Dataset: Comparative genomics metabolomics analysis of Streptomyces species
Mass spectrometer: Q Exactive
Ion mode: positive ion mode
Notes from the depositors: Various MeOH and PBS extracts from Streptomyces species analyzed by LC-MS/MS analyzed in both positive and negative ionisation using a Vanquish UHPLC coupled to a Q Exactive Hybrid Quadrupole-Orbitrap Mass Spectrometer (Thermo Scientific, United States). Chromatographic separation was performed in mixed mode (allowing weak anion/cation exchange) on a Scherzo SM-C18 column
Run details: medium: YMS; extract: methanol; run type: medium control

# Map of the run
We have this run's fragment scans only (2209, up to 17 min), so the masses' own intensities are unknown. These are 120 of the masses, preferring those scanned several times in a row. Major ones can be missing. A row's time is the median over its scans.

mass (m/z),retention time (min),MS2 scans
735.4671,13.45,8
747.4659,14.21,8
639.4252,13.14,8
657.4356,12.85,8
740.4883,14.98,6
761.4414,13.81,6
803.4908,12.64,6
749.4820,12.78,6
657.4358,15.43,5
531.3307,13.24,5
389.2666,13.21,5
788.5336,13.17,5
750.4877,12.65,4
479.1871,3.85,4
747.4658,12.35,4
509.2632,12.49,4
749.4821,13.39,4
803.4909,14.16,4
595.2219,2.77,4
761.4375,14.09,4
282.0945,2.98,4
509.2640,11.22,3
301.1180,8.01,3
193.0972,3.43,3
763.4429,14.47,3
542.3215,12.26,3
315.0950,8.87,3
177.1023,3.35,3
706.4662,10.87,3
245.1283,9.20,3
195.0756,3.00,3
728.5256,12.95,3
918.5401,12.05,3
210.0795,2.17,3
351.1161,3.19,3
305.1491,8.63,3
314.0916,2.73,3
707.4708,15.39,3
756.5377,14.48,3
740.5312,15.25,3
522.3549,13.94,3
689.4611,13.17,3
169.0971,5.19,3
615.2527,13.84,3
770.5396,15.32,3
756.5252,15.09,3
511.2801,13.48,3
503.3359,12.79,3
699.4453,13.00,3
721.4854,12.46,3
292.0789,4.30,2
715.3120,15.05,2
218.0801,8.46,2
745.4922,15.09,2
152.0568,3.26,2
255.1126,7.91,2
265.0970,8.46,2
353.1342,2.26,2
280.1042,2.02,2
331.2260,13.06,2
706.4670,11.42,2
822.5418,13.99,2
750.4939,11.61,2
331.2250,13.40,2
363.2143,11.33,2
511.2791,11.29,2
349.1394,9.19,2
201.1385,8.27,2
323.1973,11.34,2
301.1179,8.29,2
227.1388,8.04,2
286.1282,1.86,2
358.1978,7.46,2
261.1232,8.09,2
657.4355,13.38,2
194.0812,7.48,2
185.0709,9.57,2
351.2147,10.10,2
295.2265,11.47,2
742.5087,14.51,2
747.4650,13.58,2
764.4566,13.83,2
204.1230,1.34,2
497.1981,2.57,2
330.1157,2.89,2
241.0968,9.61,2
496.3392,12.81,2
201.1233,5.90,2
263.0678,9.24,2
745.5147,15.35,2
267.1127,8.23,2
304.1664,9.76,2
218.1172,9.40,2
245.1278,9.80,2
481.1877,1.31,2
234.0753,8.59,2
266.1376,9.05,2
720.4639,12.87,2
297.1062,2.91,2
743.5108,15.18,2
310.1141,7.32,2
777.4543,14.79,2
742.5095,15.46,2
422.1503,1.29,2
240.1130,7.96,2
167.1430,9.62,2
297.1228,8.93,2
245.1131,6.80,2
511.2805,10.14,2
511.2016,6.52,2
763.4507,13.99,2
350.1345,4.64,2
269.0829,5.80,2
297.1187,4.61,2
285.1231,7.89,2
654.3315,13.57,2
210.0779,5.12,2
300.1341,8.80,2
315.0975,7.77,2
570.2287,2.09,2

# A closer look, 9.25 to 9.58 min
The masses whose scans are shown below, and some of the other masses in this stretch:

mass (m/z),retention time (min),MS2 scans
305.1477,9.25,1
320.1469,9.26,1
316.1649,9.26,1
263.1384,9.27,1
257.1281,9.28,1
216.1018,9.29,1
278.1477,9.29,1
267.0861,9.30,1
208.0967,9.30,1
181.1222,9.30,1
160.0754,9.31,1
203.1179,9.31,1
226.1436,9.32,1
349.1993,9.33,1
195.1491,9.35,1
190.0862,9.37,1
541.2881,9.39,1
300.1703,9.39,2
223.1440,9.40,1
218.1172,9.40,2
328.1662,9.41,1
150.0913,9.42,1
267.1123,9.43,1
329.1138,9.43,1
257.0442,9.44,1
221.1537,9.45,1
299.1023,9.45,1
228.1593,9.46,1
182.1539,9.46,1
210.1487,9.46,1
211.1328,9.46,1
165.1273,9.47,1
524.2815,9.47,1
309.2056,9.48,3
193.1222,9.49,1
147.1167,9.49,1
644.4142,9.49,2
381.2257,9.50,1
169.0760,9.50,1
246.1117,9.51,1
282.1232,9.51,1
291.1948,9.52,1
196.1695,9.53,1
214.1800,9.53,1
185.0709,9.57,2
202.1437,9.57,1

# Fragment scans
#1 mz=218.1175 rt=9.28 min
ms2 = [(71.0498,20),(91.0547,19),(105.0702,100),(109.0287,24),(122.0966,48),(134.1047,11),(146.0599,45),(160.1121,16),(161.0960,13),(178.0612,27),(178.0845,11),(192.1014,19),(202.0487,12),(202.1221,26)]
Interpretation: C13H16NO2+; most likely C13H15NO2 as [M+H]+. No structure assigned.
Ranked candidates for C13H15NO2 [M+H]+: CC(=O)C=CC(=O)NCCc1ccccc1 (in silico) 0.13; not listed 0.87
Peak formulas, by exact mass: m/z 192.1014 C11H14NO2+; m/z 161.0960 C11H13O+; m/z 160.1121 C11H14N+; m/z 146.0599 C9H8NO+; m/z 122.0966 C8H12N+; m/z 109.0287 C6H5O2+; m/z 105.0702 C8H9+; m/z 91.0547 C7H7+; m/z 71.0498 C4H7O+

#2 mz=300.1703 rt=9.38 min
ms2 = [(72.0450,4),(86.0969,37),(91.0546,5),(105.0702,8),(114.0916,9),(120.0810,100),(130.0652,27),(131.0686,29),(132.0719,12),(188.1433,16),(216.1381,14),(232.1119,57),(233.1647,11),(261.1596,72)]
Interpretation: Candidate ion formulas, none certain: C17H22N3O2+, score 0.56. Top candidate: [M+H]+ of C17H21N3O2. Under C17H22N3O2+: assigned product ions: 261.1596 C15H21N2O2+, 233.1647 C14H21N2O+, 216.1381 C14H18NO+, 188.1433 C13H18N+, 130.0652 C9H8N+, 120.0810 C8H10N+, 114.0916 C6H12NO+, 105.0702 C8H9+, 91.0546 C7H7+, 86.0969 C5H12N+. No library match.

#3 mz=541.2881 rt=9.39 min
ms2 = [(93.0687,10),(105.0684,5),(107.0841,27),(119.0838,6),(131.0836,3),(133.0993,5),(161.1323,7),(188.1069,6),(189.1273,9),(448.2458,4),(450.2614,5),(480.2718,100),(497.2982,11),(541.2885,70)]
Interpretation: Tentatively COC1CCC=C(C)C(=O)Nc2ccc(O)c(c2)CC(C)CC(OC)C(O)C(C)C=C(C)C1OC(N)=O or a related isomer (C28H42N2O7, [M+Na]+).
Peak formulas, by exact mass: m/z 541.2885 C28H42N2NaO7+ precursor; m/z 497.2982 C27H42N2NaO5+; m/z 480.2718 C27H39NNaO5+; m/z 450.2614 C26H37NNaO4+; m/z 448.2458 C26H35NNaO4+; m/z 189.1273 C13H17O+; m/z 188.1069 C12H14NO+; m/z 161.1323 C12H17+

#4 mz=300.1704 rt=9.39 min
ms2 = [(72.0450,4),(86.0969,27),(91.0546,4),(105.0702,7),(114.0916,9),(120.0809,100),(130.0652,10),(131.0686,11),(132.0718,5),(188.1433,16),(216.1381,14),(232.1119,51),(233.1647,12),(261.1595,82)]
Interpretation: Candidate ion formulas, none certain: C17H22N3O2+, score 0.77. Top candidate: [M+H]+ of C17H21N3O2. Under C17H22N3O2+: assigned ions: 261.1595 C15H21N2O2+, 233.1647 C14H21N2O+, 216.1381 C14H18NO+, 188.1433 C13H18N+, 130.0652 C9H8N+, 120.0809 C8H10N+, 114.0916 C6H12NO+, 105.0702 C8H9+, 86.0969 C5H12N+. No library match.

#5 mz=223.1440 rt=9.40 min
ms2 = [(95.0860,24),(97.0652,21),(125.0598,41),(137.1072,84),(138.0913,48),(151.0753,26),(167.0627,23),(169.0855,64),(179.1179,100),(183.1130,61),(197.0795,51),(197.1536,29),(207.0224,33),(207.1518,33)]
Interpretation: Ion formula C12H19N2O2+; adduct and structure open. Likely class: Carboxylic acids and derivatives. A better scan would help confirm this.
Peak formulas, by exact mass: m/z 183.1130 C9H15N2O2+; m/z 179.1179 C10H15N2O+; m/z 151.0753 C9H11O2+; m/z 138.0913 C8H12NO+; m/z 137.1072 C8H13N2+; m/z 125.0598 C7H9O2+; m/z 97.0652 C6H9O+; m/z 95.0860 C7H11+

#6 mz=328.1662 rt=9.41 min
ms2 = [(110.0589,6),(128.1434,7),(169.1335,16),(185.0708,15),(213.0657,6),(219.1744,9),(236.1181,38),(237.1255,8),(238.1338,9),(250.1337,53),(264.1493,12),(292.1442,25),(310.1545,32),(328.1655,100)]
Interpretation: Best ion formula, uncertain: C18H22N3O3+.
Peak formulas, by exact mass: m/z 328.1655 C18H22N3O3+ precursor; m/z 310.1545 C18H20N3O2+; m/z 292.1442 C18H18N3O+; m/z 264.1493 C17H18N3+; m/z 250.1337 C16H16N3+; m/z 238.1338 C15H16N3+; m/z 237.1255 C15H15N3+•; m/z 236.1181 C15H14N3+; m/z 213.0657 C12H9N2O2+; m/z 185.0708 C11H9N2O+; m/z 169.1335 C9H17N2O+

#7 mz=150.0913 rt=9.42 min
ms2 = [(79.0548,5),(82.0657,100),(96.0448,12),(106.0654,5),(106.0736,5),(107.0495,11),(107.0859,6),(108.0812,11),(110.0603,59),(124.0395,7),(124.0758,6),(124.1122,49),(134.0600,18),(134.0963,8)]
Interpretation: Ion formula C9H12NO+; adduct and structure open.
Ranked candidates for C9H13NO2 [M+H-H2O]+: Deoxyepinephrine, CNCCc1ccc(O)c(O)c1 0.13; not listed 0.87
Peak formulas, by exact mass: m/z 134.0600 C8H8NO+; m/z 124.0758 C7H10NO+; m/z 110.0603 C6H8NO+; m/z 108.0812 C7H10N+; m/z 107.0859 C8H11+; m/z 107.0495 C7H7O+; m/z 106.0654 C7H8N+; m/z 96.0448 C5H6NO+; m/z 82.0657 C5H8N+; m/z 79.0548 C6H7+

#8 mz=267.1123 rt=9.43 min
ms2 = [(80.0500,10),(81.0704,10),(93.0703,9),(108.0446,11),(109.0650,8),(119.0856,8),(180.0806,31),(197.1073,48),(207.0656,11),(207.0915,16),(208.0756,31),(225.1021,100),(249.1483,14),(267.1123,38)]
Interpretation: C16H15N2O2+; most likely C16H14N2O2 as [M+H]+. No structure assigned.
Peak formulas, by exact mass: m/z 267.1123 C16H15N2O2+ precursor; m/z 225.1021 C14H13N2O+; m/z 208.0756 C14H10NO+; m/z 207.0915 C14H11N2+; m/z 197.1073 C13H13N2+; m/z 180.0806 C13H10N+; m/z 119.0856 C9H11+; m/z 109.0650 C7H9O+; m/z 108.0446 C6H6NO+; m/z 93.0703 C7H9+; m/z 81.0704 C6H9+; m/z 80.0500 C5H6N+

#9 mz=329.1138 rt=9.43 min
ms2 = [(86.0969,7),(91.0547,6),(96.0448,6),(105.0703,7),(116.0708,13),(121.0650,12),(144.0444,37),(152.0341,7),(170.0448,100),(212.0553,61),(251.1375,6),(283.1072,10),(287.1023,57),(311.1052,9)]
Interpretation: Candidate ion formulas, none certain: C17H17N2O5+, score 0.78. Top candidate: [M+H]+ of C17H16N2O5. Under C17H17N2O5+: assigned product ions: 287.1023 C15H15N2O4+, 283.1072 C16H15N2O3+, 212.0553 C9H10NO5+, 170.0448 C7H8NO4+, 152.0341 C7H6NO3+, 144.0444 C9H6NO+, 121.0650 C8H9O+, 116.0708 C5H10NO2+, 105.0703 C8H9+, 96.0448 C5H6NO+, 91.0547 C7H7+. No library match.

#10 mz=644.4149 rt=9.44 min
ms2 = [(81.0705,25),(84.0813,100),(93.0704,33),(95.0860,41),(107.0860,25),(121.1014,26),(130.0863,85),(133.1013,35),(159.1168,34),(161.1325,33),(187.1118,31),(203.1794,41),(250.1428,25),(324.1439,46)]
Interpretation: Ion formula C37H58NO8+; adduct and structure open.
Peak formulas, by exact mass: m/z 324.1439 C16H22NO6+; m/z 203.1794 C15H23+; m/z 187.1118 C13H15O+; m/z 161.1325 C12H17+; m/z 159.1168 C12H15+; m/z 133.1013 C10H13+; m/z 130.0863 C6H12NO2+; m/z 121.1014 C9H13+; m/z 107.0860 C8H11+; m/z 95.0860 C7H11+; m/z 93.0704 C7H9+; m/z 84.0813 C5H10N+; m/z 81.0705 C6H9+

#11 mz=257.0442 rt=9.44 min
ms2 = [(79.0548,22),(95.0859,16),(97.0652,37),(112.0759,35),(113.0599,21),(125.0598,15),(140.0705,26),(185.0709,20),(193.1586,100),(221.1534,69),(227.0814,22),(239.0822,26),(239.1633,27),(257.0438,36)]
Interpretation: By mass alone: 140.0705 C7H10NO2+, 113.0599 C6H9O2+, 112.0759 C6H10NO+, 97.0652 C6H9O+, 79.0548 C6H7+. No confident formula. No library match.

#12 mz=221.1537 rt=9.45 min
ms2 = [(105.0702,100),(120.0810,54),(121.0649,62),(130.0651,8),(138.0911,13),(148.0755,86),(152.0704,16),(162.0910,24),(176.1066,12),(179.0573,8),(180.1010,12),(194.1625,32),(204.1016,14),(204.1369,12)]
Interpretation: By mass alone: 148.0755 C9H10NO+, 121.0649 C8H9O+, 105.0702 C8H9+. No confident formula. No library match.

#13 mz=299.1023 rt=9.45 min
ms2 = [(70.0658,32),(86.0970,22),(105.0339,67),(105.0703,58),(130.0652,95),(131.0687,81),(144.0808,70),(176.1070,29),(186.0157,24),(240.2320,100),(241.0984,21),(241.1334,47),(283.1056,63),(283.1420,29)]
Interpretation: Best ion formula, uncertain: C16H15N2O4+. A better scan would help confirm this.

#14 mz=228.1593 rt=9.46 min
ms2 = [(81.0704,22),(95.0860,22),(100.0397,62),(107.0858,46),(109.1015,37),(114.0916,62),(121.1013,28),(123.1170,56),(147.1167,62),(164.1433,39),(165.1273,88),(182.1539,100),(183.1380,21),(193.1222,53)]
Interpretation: Ion formula C12H22NO3+; adduct and structure open.
Peak formulas, by exact mass: m/z 193.1222 C12H17O2+; m/z 183.1380 C11H19O2+; m/z 182.1539 C11H20NO+; m/z 165.1273 C11H17O+; m/z 164.1433 C11H18N+; m/z 147.1167 C11H15+; m/z 123.1170 C9H15+; m/z 121.1013 C9H13+; m/z 114.0916 C6H12NO+; m/z 109.1015 C8H13+; m/z 107.0858 C8H11+; m/z 100.0397 C4H6NO2+; m/z 95.0860 C7H11+; m/z 81.0704 C6H9+

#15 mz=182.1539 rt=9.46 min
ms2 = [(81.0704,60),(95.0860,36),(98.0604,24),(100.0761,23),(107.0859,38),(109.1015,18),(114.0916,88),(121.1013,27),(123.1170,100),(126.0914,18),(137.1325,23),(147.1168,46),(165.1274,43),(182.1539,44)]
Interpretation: Ion formula C11H20NO+; adduct and structure open.
Peak formulas, by exact mass: m/z 182.1539 C11H20NO+ precursor; m/z 165.1274 C11H17O+; m/z 147.1168 C11H15+; m/z 137.1325 C10H17+; m/z 126.0914 C7H12NO+; m/z 123.1170 C9H15+; m/z 121.1013 C9H13+; m/z 114.0916 C6H12NO+; m/z 109.1015 C8H13+; m/z 107.0859 C8H11+; m/z 100.0761 C5H10NO+; m/z 98.0604 C5H8NO+; m/z 95.0860 C7H11+; m/z 81.0704 C6H9+

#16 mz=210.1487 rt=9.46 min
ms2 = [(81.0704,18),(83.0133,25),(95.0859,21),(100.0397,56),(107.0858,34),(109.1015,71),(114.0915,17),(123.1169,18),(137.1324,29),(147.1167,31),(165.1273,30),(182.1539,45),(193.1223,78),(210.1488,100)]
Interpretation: Ion formula C12H20NO2+; adduct and structure open.
Peak formulas, by exact mass: m/z 210.1488 C12H20NO2+ precursor; m/z 193.1223 C12H17O2+; m/z 182.1539 C11H20NO+; m/z 165.1273 C11H17O+; m/z 147.1167 C11H15+; m/z 137.1324 C10H17+; m/z 123.1169 C9H15+; m/z 114.0915 C6H12NO+; m/z 109.1015 C8H13+; m/z 107.0858 C8H11+; m/z 100.0397 C4H6NO2+; m/z 95.0859 C7H11+; m/z 83.0133 C4H3O2+; m/z 81.0704 C6H9+

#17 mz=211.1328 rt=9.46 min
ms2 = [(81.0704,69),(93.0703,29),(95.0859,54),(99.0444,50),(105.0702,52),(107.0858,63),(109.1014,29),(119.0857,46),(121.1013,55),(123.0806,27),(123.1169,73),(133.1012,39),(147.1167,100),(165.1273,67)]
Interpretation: Precursor loses CH2O2 to 165.1273, CH2O2 + H2O to 147.1167. By mass alone: 165.1273 C11H17O+, 147.1167 C11H15+, 133.1012 C10H13+, 123.1169 C9H15+, 123.0806 C8H11O+, 121.1013 C9H13+, 119.0857 C9H11+, 109.1014 C8H13+, 107.0858 C8H11+, 105.0702 C8H9+, 99.0444 C5H7O2+, 95.0859 C7H11+, 93.0703 C7H9+, 81.0704 C6H9+. No confident formula. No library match.

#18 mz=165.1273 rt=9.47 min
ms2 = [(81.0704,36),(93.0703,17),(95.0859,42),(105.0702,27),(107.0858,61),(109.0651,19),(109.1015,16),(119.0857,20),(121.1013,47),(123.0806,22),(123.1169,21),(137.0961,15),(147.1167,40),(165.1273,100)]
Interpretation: Ion formula C11H17O+; adduct and structure open. Likely class: Organooxygen compounds.
Peak formulas, by exact mass: m/z 165.1273 C11H17O+ precursor; m/z 147.1167 C11H15+; m/z 137.0961 C9H13O+; m/z 123.1169 C9H15+; m/z 123.0806 C8H11O+; m/z 121.1013 C9H13+; m/z 119.0857 C9H11+; m/z 109.1015 C8H13+; m/z 109.0651 C7H9O+; m/z 107.0858 C8H11+; m/z 105.0702 C8H9+; m/z 95.0859 C7H11+; m/z 93.0703 C7H9+; m/z 81.0704 C6H9+

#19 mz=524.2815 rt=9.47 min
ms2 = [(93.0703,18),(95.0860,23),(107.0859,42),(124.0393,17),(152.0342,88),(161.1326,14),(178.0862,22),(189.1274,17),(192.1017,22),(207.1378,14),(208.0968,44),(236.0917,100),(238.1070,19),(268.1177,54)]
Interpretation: By mass alone: 161.1326 C12H17+, 152.0342 C7H6NO3+, 124.0393 C6H6NO2+, 107.0859 C8H11+, 95.0860 C7H11+, 93.0703 C7H9+. No confident formula. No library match.

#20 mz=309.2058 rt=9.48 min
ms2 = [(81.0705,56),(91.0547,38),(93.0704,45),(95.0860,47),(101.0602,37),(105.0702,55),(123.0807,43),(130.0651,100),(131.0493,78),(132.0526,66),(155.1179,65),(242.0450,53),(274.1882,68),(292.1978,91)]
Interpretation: By mass alone: 130.0651 C9H8N+, 123.0807 C8H11O+, 105.0702 C8H9+, 101.0602 C5H9O2+, 95.0860 C7H11+, 93.0704 C7H9+, 91.0547 C7H7+. Often a marker: 130.0651 (indole methylene), 91.0547 (benzyl or tropylium); isomers are possible. No confident formula. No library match.

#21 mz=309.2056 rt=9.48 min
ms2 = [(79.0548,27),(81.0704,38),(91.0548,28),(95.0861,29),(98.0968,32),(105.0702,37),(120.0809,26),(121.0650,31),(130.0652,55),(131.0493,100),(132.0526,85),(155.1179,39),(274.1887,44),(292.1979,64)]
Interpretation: By mass alone: 130.0652 C9H8N+, 121.0650 C8H9O+, 120.0809 C8H10N+, 105.0702 C8H9+, 98.0968 C6H12N+, 95.0861 C7H11+, 91.0548 C7H7+, 81.0704 C6H9+, 79.0548 C6H7+. Often a marker: 130.0652 (indole methylene), 120.0809 (phenylalanine immonium), 91.0548 (benzyl or tropylium); isomers are possible. No confident formula. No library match.

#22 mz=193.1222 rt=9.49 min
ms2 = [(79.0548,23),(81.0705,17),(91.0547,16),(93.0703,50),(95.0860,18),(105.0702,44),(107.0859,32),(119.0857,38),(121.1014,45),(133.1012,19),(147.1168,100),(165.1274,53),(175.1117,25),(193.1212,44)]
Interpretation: Ion formula C12H17O2+; adduct and structure open.
Peak formulas, by exact mass: m/z 193.1212 C12H17O2+ precursor; m/z 175.1117 C12H15O+; m/z 165.1274 C11H17O+; m/z 147.1168 C11H15+; m/z 133.1012 C10H13+; m/z 121.1014 C9H13+; m/z 119.0857 C9H11+; m/z 107.0859 C8H11+; m/z 105.0702 C8H9+; m/z 95.0860 C7H11+; m/z 93.0703 C7H9+; m/z 91.0547 C7H7+; m/z 81.0705 C6H9+; m/z 79.0548 C6H7+

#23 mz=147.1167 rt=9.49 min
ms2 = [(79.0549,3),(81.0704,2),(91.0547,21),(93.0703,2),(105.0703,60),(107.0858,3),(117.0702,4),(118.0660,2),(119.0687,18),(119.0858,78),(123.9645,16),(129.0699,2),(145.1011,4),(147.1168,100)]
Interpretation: Ion formula C11H15+; adduct and structure open.
Peak formulas, by exact mass: m/z 147.1168 C11H15+ precursor; m/z 119.0858 C9H11+; m/z 117.0702 C9H9+; m/z 105.0703 C8H9+; m/z 91.0547 C7H7+

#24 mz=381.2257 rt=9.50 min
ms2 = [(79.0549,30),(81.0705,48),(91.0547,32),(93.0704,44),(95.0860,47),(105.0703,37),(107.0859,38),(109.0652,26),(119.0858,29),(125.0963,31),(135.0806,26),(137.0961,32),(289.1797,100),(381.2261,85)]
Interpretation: By mass alone: 137.0961 C9H13O+, 135.0806 C9H11O+, 125.0963 C8H13O+, 119.0858 C9H11+, 109.0652 C7H9O+, 107.0859 C8H11+, 105.0703 C8H9+, 95.0860 C7H11+, 93.0704 C7H9+, 91.0547 C7H7+, 81.0705 C6H9+. Often a marker: 91.0547 (benzyl or tropylium); isomers are possible. No confident formula. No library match.

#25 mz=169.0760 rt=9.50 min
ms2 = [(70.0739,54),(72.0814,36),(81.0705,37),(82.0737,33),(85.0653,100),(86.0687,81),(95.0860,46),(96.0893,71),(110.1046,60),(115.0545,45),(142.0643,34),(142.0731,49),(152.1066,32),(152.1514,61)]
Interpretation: Best ion formula, uncertain: C11H9N2+. This spectrum alone may not be enough to confirm it. Some main peaks are unassigned, so the spectrum may be mixed.

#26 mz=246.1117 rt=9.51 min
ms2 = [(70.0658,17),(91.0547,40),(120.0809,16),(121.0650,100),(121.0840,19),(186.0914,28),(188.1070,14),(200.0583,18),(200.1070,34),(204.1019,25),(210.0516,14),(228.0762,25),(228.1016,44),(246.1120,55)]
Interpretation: Best ion formula, uncertain: C14H16NO3+. A better scan would help confirm this.
Peak formulas, by exact mass: m/z 246.1120 C14H16NO3+ precursor; m/z 228.1016 C14H14NO2+; m/z 204.1019 C12H14NO2+; m/z 200.1070 C13H14NO+; m/z 188.1070 C12H14NO+; m/z 186.0914 C12H12NO+; m/z 121.0650 C8H9O+; m/z 120.0809 C8H10N+; m/z 91.0547 C7H7+; m/z 70.0658 C4H8N+

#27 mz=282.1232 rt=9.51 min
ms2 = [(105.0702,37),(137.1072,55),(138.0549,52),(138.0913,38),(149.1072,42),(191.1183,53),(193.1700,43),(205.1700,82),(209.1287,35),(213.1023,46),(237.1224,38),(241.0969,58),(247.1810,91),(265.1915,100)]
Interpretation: By mass alone: 149.1072 C9H13N2+, 138.0913 C8H12NO+, 138.0549 C7H8NO2+, 105.0702 C8H9+. No confident formula. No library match.

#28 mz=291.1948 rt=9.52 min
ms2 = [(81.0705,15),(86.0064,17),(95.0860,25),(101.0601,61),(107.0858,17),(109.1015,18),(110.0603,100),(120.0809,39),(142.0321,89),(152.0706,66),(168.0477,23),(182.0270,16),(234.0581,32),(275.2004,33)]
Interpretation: By mass alone: 109.1015 C8H13+, 107.0858 C8H11+, 101.0601 C5H9O2+, 95.0860 C7H11+, 81.0705 C6H9+. No confident formula. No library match.

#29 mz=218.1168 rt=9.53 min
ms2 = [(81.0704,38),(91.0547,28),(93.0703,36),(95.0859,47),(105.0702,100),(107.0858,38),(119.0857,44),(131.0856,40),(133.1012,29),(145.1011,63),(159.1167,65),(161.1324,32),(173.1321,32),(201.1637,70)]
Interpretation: Best ion formula, uncertain: C13H16NO2+.
Peak formulas, by exact mass: m/z 159.1167 C12H15+; m/z 145.1011 C11H13+; m/z 133.1012 C10H13+; m/z 131.0856 C10H11+; m/z 119.0857 C9H11+; m/z 107.0858 C8H11+; m/z 105.0702 C8H9+; m/z 95.0859 C7H11+; m/z 93.0703 C7H9+; m/z 91.0547 C7H7+; m/z 81.0704 C6H9+

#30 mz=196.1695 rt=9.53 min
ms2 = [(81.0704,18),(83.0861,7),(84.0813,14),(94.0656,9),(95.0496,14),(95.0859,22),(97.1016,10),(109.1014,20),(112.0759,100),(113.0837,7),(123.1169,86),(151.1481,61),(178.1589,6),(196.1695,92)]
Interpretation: Ion formula C12H22NO+; adduct and structure open.
Peak formulas, by exact mass: m/z 196.1695 C12H22NO+ precursor; m/z 178.1589 C12H20N+; m/z 151.1481 C11H19+; m/z 123.1169 C9H15+; m/z 112.0759 C6H10NO+; m/z 109.1014 C8H13+; m/z 97.1016 C7H13+; m/z 95.0859 C7H11+; m/z 95.0496 C6H7O+; m/z 94.0656 C6H8N+; m/z 84.0813 C5H10N+; m/z 83.0861 C6H11+; m/z 81.0704 C6H9+

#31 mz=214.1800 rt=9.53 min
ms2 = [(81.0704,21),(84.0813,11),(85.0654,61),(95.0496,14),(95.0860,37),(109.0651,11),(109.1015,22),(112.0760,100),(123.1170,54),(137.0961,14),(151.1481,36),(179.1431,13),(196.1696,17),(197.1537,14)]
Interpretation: Ion formula C12H24NO2+; adduct and structure open.
Peak formulas, by exact mass: m/z 197.1537 C12H21O2+; m/z 196.1696 C12H22NO+; m/z 179.1431 C12H19O+; m/z 151.1481 C11H19+; m/z 137.0961 C9H13O+; m/z 123.1170 C9H15+; m/z 112.0760 C6H10NO+; m/z 109.1015 C8H13+; m/z 109.0651 C7H9O+; m/z 95.0860 C7H11+; m/z 95.0496 C6H7O+; m/z 85.0654 C5H9O+; m/z 84.0813 C5H10N+; m/z 81.0704 C6H9+

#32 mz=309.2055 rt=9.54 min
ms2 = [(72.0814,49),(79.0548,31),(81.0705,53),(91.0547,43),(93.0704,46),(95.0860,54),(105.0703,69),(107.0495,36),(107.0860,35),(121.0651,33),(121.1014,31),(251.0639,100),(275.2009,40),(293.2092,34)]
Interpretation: By mass alone: 121.1014 C9H13+, 121.0651 C8H9O+, 107.0860 C8H11+, 107.0495 C7H7O+, 105.0703 C8H9+, 95.0860 C7H11+, 93.0704 C7H9+, 91.0547 C7H7+, 79.0548 C6H7+. Often a marker: 91.0547 (benzyl or tropylium); isomers are possible. No confident formula. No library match.

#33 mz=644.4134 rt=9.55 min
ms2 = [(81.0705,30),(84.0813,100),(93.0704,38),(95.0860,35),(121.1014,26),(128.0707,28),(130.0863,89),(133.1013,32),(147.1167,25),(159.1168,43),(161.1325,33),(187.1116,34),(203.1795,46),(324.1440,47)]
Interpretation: Ion formula C37H58NO8+; adduct and structure open.
Peak formulas, by exact mass: m/z 324.1440 C16H22NO6+; m/z 203.1795 C15H23+; m/z 187.1116 C13H15O+; m/z 161.1325 C12H17+; m/z 159.1168 C12H15+; m/z 147.1167 C11H15+; m/z 133.1013 C10H13+; m/z 130.0863 C6H12NO2+; m/z 128.0707 C6H10NO2+; m/z 121.1014 C9H13+; m/z 95.0860 C7H11+; m/z 93.0704 C7H9+; m/z 84.0813 C5H10N+; m/z 81.0705 C6H9+

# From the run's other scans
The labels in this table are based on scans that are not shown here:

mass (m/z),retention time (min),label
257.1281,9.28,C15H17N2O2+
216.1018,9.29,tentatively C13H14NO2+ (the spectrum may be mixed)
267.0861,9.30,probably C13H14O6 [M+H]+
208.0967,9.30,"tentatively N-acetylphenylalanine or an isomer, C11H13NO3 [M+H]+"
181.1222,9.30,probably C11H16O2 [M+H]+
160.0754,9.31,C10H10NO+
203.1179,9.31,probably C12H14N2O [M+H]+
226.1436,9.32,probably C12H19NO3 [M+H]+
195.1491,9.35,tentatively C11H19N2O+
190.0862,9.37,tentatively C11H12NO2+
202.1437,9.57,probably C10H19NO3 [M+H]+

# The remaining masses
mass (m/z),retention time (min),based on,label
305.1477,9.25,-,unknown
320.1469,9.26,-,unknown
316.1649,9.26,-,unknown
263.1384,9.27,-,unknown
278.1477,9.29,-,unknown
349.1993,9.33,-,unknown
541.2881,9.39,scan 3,"tentatively COC1CCC=C(C)C(=O)Nc2ccc(O)c(c2)CC(C)CC(OC)C(O)C(C)C=C(C)C1OC(N)=O or an isomer, C28H42N2O7 [M+Na]+"
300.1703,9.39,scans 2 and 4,unknown
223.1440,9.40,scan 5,probably C12H19N2O2+
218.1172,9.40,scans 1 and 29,probably C13H15NO2 [M+H]+
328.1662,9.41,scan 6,tentatively C18H22N3O3+
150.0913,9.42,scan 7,C9H12NO+
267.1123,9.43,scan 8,probably C16H14N2O2 [M+H]+
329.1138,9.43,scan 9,unknown
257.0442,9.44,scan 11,unknown
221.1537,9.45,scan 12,unknown
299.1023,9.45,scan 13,tentatively C16H15N2O4+
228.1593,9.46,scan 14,C12H22NO3+
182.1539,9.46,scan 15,C11H20NO+
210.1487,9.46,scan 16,C12H20NO2+
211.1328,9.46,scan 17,unknown
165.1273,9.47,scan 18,C11H17O+
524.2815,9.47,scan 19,unknown
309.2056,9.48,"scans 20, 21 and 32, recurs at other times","unknown (perhaps background, or a peak's tail)"
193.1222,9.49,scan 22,C12H17O2+
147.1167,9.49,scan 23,C11H15+
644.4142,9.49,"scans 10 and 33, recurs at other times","C37H58NO8+ (perhaps background, or a peak's tail)"
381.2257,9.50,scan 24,unknown
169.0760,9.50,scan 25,tentatively C11H9N2+ (the spectrum may be mixed)
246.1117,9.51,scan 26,tentatively C14H16NO3+
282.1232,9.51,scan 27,unknown
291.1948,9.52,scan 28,unknown
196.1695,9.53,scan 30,C12H22NO+
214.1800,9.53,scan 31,C12H24NO2+
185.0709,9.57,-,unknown